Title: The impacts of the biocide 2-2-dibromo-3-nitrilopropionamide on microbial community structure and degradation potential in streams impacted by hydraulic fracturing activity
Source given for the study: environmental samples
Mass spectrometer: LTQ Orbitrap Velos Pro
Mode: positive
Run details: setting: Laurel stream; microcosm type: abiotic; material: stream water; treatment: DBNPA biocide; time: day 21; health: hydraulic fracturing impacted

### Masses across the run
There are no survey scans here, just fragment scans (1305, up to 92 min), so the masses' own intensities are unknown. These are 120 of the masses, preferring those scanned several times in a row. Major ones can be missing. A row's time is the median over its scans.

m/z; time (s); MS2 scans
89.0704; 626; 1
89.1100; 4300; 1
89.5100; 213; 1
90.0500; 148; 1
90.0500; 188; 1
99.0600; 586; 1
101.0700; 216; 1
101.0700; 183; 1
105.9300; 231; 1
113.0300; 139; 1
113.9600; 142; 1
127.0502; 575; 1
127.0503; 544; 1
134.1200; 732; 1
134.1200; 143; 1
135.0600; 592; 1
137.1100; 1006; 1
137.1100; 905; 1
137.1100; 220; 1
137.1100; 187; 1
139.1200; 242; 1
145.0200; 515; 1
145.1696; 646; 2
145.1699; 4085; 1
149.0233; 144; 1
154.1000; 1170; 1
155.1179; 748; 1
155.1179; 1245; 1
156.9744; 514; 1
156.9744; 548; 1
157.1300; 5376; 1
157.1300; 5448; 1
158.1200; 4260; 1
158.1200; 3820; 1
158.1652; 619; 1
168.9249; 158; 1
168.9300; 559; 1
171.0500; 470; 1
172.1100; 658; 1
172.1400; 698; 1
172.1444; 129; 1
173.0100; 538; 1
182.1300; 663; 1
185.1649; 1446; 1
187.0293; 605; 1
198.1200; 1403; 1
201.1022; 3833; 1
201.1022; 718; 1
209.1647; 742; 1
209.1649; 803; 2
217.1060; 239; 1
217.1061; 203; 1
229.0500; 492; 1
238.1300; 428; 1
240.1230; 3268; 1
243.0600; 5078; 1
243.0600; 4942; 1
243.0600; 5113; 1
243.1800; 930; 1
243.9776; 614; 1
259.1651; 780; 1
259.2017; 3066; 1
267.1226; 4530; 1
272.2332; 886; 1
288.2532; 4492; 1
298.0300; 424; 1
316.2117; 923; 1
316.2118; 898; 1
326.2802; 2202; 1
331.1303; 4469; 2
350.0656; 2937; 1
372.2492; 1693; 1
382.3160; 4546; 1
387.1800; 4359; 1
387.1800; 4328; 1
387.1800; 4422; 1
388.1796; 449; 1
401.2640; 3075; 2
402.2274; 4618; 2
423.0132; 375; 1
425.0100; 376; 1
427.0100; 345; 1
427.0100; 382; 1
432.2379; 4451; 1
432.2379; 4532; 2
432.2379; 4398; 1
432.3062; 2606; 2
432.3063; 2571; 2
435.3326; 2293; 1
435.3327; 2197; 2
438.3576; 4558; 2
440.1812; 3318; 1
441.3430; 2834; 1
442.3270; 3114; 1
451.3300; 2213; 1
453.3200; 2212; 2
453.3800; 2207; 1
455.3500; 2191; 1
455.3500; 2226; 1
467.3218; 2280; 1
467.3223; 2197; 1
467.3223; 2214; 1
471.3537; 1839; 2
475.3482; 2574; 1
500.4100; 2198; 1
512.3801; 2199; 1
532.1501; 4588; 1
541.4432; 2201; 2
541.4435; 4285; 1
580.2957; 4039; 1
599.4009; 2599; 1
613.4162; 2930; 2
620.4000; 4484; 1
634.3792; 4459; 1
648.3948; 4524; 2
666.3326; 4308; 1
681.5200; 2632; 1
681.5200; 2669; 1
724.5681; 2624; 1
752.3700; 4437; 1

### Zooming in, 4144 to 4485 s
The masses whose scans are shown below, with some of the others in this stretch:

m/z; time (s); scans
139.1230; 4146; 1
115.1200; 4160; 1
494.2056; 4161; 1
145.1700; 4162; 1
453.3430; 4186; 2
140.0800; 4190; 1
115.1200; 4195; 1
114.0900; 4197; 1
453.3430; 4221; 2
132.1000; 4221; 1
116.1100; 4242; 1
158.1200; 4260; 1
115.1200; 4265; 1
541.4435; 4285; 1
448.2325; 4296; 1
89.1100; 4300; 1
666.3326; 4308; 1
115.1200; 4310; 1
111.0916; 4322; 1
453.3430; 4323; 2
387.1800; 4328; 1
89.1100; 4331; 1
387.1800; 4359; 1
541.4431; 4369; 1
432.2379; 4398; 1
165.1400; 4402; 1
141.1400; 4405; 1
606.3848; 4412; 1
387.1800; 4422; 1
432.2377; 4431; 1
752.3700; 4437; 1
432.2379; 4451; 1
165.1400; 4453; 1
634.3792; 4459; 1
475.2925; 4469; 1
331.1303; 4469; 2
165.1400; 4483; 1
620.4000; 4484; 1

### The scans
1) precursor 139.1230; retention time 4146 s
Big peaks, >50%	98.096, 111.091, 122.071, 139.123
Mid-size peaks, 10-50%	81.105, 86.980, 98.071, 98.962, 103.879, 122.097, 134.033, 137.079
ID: Tentative composition C8H15N2+.

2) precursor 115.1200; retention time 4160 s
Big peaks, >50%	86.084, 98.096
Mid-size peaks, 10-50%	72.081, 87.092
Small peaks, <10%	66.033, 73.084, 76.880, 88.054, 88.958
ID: Unassigned.

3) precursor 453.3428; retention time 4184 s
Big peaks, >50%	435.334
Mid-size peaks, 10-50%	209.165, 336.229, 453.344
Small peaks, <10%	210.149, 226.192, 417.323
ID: Tentatively O=C1CCCCC(=O)NCCCCCCNC(=O)CCCCC(=O)NCCCCCCN1 (C24H44N4O4, [M+H]+). Confidence 0.64. Likely class: Lactams.
Fragment ions:
  m/z 209.165 C12H21N2O+
  m/z 226.192 C12H24N3O+
  m/z 336.229 C18H30N3O3+
  m/z 435.334 C24H43N4O3+
  m/z 453.344 C24H45N4O4+ (precursor)
Possible structures for C24H44N4O4 [M+H]+ (probability):
  O=C1CCCCC(=O)NCCCCCCNC(=O)CCCCC(=O)NCCCCCCN1 (0.64)
  O=C1CCCCCNC(=O)CCCCCNC(=O)CCCCCNC(=O)CCCCCN1 (0.08)
  none of these (0.28)

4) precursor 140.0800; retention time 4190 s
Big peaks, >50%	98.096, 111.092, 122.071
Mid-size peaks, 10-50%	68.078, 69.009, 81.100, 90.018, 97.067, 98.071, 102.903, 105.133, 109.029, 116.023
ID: Unassigned.

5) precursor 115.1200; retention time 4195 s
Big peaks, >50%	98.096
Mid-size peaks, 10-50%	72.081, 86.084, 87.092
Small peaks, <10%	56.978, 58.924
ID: Unassigned.

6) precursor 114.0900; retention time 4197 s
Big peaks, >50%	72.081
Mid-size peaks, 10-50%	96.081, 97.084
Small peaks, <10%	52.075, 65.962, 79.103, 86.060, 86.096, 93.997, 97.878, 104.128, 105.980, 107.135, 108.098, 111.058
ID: Losses from the precursor: C2H2O to 72.081. Fragments with one fitting formula: 96.081 C6H10N+, 86.096 C5H12N+, 86.060 C4H8NO+, 72.081 C4H10N+.

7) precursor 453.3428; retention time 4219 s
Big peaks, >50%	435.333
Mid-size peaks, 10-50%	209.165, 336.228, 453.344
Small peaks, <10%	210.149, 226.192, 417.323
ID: Tentatively O=C1CCCCC(=O)NCCCCCCNC(=O)CCCCC(=O)NCCCCCCN1 (C24H44N4O4, [M+H]+). Confidence 0.64. Likely class: Lactams.
Fragment ions:
  m/z 209.165 C12H21N2O+
  m/z 226.192 C12H24N3O+
  m/z 336.228 C18H30N3O3+
  m/z 435.333 C24H43N4O3+
  m/z 453.344 C24H45N4O4+ (precursor)
Possible structures for C24H44N4O4 [M+H]+ (probability):
  O=C1CCCCC(=O)NCCCCCCNC(=O)CCCCC(=O)NCCCCCCN1 (0.64)
  O=C1CCCCCNC(=O)CCCCCNC(=O)CCCCCNC(=O)CCCCCN1 (0.08)
  none of these (0.28)

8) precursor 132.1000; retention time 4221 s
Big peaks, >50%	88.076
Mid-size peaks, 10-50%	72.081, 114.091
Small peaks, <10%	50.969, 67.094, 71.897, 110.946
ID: Fragments with one fitting formula: 88.076 C4H10NO+, 72.081 C4H10N+.

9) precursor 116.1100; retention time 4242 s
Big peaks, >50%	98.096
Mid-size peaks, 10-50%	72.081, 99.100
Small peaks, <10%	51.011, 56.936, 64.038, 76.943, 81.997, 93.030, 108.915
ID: Not annotated.

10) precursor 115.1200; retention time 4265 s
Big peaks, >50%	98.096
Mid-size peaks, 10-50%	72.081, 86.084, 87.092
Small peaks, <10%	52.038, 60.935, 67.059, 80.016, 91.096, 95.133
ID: Unassigned.

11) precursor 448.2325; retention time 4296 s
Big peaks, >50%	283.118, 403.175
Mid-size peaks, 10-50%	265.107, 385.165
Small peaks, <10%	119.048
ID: Ranked ion formulas (unconfirmed): C24H34NO7+ 0.62. If C24H34NO7+: assigned product ions: 403.175 C22H27O7+, 385.165 C22H25O6+, 283.118 C14H19O6+, 265.107 C14H17O5+. Losses from the precursor: C2H7N to 403.175.

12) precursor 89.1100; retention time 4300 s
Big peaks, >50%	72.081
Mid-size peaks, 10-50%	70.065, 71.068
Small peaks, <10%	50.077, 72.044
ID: No annotation.

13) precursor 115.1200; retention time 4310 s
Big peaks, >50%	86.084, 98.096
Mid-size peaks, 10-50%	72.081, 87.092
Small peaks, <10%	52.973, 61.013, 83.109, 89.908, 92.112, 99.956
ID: No confident match or formula.

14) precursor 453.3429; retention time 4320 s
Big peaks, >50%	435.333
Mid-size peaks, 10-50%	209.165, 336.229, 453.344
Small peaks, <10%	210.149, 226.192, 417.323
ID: Tentatively O=C1CCCCC(=O)NCCCCCCNC(=O)CCCCC(=O)NCCCCCCN1 (C24H44N4O4, [M+H]+). Confidence 0.64. Likely class: Lactams.
Fragment ions:
  m/z 209.165 C12H21N2O+
  m/z 226.192 C12H24N3O+
  m/z 336.229 C18H30N3O3+
  m/z 435.333 C24H43N4O3+
  m/z 453.344 C24H45N4O4+ (precursor)
Possible structures for C24H44N4O4 [M+H]+ (probability):
  O=C1CCCCC(=O)NCCCCCCNC(=O)CCCCC(=O)NCCCCCCN1 (0.64)
  O=C1CCCCCNC(=O)CCCCCNC(=O)CCCCCNC(=O)CCCCCN1 (0.08)
  none of these (0.28)

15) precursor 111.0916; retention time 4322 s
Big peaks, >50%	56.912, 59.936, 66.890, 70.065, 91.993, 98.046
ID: Tentative composition C6H11N2+. Much of the strong signal is not assigned to this ion.

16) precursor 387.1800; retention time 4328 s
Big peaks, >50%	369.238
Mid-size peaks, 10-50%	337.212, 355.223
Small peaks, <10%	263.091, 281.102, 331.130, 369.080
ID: Tentative composition C22H27O6+. This spectrum alone may not be enough to confirm it. Much of the strong signal is not assigned to this ion.

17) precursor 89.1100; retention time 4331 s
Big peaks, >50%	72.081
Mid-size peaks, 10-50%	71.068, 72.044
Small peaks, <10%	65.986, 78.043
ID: No confident match or formula.

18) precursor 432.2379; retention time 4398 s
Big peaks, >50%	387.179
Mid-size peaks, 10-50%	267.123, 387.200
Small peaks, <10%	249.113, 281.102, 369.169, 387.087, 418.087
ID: Ranked ion formulas (unconfirmed): C24H34NO6+ 0.53. If C24H34NO6+: assigned product ions: 387.179 C22H27O6+, 369.169 C22H25O5+, 281.102 C14H17O6+, 267.123 C14H19O5+. Losses from the precursor: C2H7N to 387.179.

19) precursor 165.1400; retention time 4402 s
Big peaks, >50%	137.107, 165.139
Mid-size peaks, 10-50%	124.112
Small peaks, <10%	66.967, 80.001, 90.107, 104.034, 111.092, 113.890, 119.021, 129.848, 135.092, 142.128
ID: C10H17N2+; most likely C10H16N2 as [M+H]+. No structure assigned. Confidence 0.87.
Fragment ions:
  m/z 111.092 C6H11N2+
  m/z 124.112 C8H14N+
  m/z 135.092 C8H11N2+
  m/z 137.107 C8H13N2+
  m/z 165.139 C10H17N2+ (precursor)

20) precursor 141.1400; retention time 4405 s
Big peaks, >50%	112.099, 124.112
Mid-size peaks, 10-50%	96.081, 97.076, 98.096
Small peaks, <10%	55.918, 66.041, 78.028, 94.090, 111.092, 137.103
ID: C8H17N2+; most likely C8H16N2 as [M+H]+. No structure assigned. Confidence 0.89.
Fragment ions:
  m/z 96.081 C6H10N+
  m/z 97.076 C5H9N2+
  m/z 98.096 C6H12N+
  m/z 111.092 C6H11N2+
  m/z 124.112 C8H14N+

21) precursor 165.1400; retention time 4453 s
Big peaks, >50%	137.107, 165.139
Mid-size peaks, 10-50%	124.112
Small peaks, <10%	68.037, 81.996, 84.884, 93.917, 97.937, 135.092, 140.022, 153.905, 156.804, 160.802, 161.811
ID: C10H17N2+; most likely C10H16N2 as [M+H]+. No structure assigned. Confidence 0.87.
Fragment ions:
  m/z 124.112 C8H14N+
  m/z 135.092 C8H11N2+
  m/z 137.107 C8H13N2+
  m/z 165.139 C10H17N2+ (precursor)

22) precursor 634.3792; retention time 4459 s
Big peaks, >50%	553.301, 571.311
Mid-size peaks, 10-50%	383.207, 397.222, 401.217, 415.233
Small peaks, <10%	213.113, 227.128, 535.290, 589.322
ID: Tentative composition C31H56NO12+. Confidence 0.62.
Fragment ions:
  m/z 227.128 C12H19O4+
  m/z 383.207 C20H31O7+
  m/z 397.222 C21H33O7+
  m/z 401.217 C20H33O8+
  m/z 415.233 C21H35O8+
  m/z 535.290 C29H43O9+
  m/z 553.301 C29H45O10+
  m/z 571.311 C29H47O11+
  m/z 589.322 C29H49O12+

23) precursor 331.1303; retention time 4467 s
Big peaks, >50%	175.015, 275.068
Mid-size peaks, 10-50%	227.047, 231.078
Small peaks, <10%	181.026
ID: Tentative composition C15H24O6P+. Confidence 0.50.
Fragment ions:
  m/z 175.015 C6H8O4P+
  m/z 181.026 C5H10O5P+
  m/z 227.047 C10H12O4P+
  m/z 231.078 C10H16O4P+
  m/z 275.068 C11H16O6P+
Possible structures for C15H23O6P [M+H]+ (probability):
  CCCCOP(=O)(OCC1(CO)COC1)Oc1ccccc1 (in silico) (0.15)
  none of these (0.85)

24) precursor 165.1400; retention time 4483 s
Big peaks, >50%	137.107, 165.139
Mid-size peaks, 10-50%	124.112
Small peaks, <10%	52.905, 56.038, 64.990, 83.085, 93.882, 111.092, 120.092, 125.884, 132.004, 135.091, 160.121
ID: C10H17N2+; most likely C10H16N2 as [M+H]+. No structure assigned. Confidence 0.88.
Fragment ions:
  m/z 83.085 C6H11+
  m/z 111.092 C6H11N2+
  m/z 124.112 C8H14N+
  m/z 135.091 C8H11N2+
  m/z 137.107 C8H13N2+
  m/z 165.139 C10H17N2+ (precursor)

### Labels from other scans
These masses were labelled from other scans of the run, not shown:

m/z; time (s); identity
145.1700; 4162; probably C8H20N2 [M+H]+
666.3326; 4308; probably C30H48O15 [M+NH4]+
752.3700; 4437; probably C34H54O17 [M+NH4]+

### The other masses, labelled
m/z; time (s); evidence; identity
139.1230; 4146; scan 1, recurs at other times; tentatively C8H15N2+ (perhaps background, or a peak's tail)
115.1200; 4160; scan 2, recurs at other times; unknown (perhaps background, or a peak's tail)
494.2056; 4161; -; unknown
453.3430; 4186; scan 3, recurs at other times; tentatively O=C1CCCCC(=O)NCCCCCCNC(=O)CCCCC(=O)NCCCCCCN1, C24H44N4O4 [M+H]+, usually a lab contaminant (perhaps background, or a peak's tail)
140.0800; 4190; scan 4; unknown
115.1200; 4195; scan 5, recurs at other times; unknown (perhaps background, or a peak's tail)
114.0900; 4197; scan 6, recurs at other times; unknown (perhaps background, or a peak's tail)
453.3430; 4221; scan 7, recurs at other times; tentatively O=C1CCCCC(=O)NCCCCCCNC(=O)CCCCC(=O)NCCCCCCN1, C24H44N4O4 [M+H]+, usually a lab contaminant (perhaps background, or a peak's tail)
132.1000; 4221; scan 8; unknown
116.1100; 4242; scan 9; unknown
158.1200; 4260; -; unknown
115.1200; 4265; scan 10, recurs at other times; unknown (perhaps background, or a peak's tail)
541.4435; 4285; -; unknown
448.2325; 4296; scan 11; unknown
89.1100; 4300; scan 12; unknown
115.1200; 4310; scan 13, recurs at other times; unknown (perhaps background, or a peak's tail)
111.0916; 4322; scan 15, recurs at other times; tentatively C6H11N2+ (the spectrum may be mixed) (perhaps background, or a peak's tail)
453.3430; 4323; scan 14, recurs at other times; tentatively O=C1CCCCC(=O)NCCCCCCNC(=O)CCCCC(=O)NCCCCCCN1, C24H44N4O4 [M+H]+, usually a lab contaminant (perhaps background, or a peak's tail)
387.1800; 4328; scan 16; tentatively C22H27O6+ (the spectrum may be mixed)
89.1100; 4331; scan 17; unknown
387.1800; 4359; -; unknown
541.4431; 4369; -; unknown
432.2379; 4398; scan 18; unknown
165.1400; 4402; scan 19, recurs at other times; probably C10H16N2 [M+H]+ (perhaps background, or a peak's tail)
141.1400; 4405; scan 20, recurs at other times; probably C8H16N2 [M+H]+ (perhaps background, or a peak's tail)
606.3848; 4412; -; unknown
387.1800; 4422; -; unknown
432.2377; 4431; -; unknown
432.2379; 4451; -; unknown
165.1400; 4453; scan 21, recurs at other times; probably C10H16N2 [M+H]+ (perhaps background, or a peak's tail)
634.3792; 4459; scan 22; tentatively C31H56NO12+
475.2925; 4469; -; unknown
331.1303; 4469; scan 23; tentatively C15H24O6P+
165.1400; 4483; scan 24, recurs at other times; probably C10H16N2 [M+H]+ (perhaps background, or a peak's tail)
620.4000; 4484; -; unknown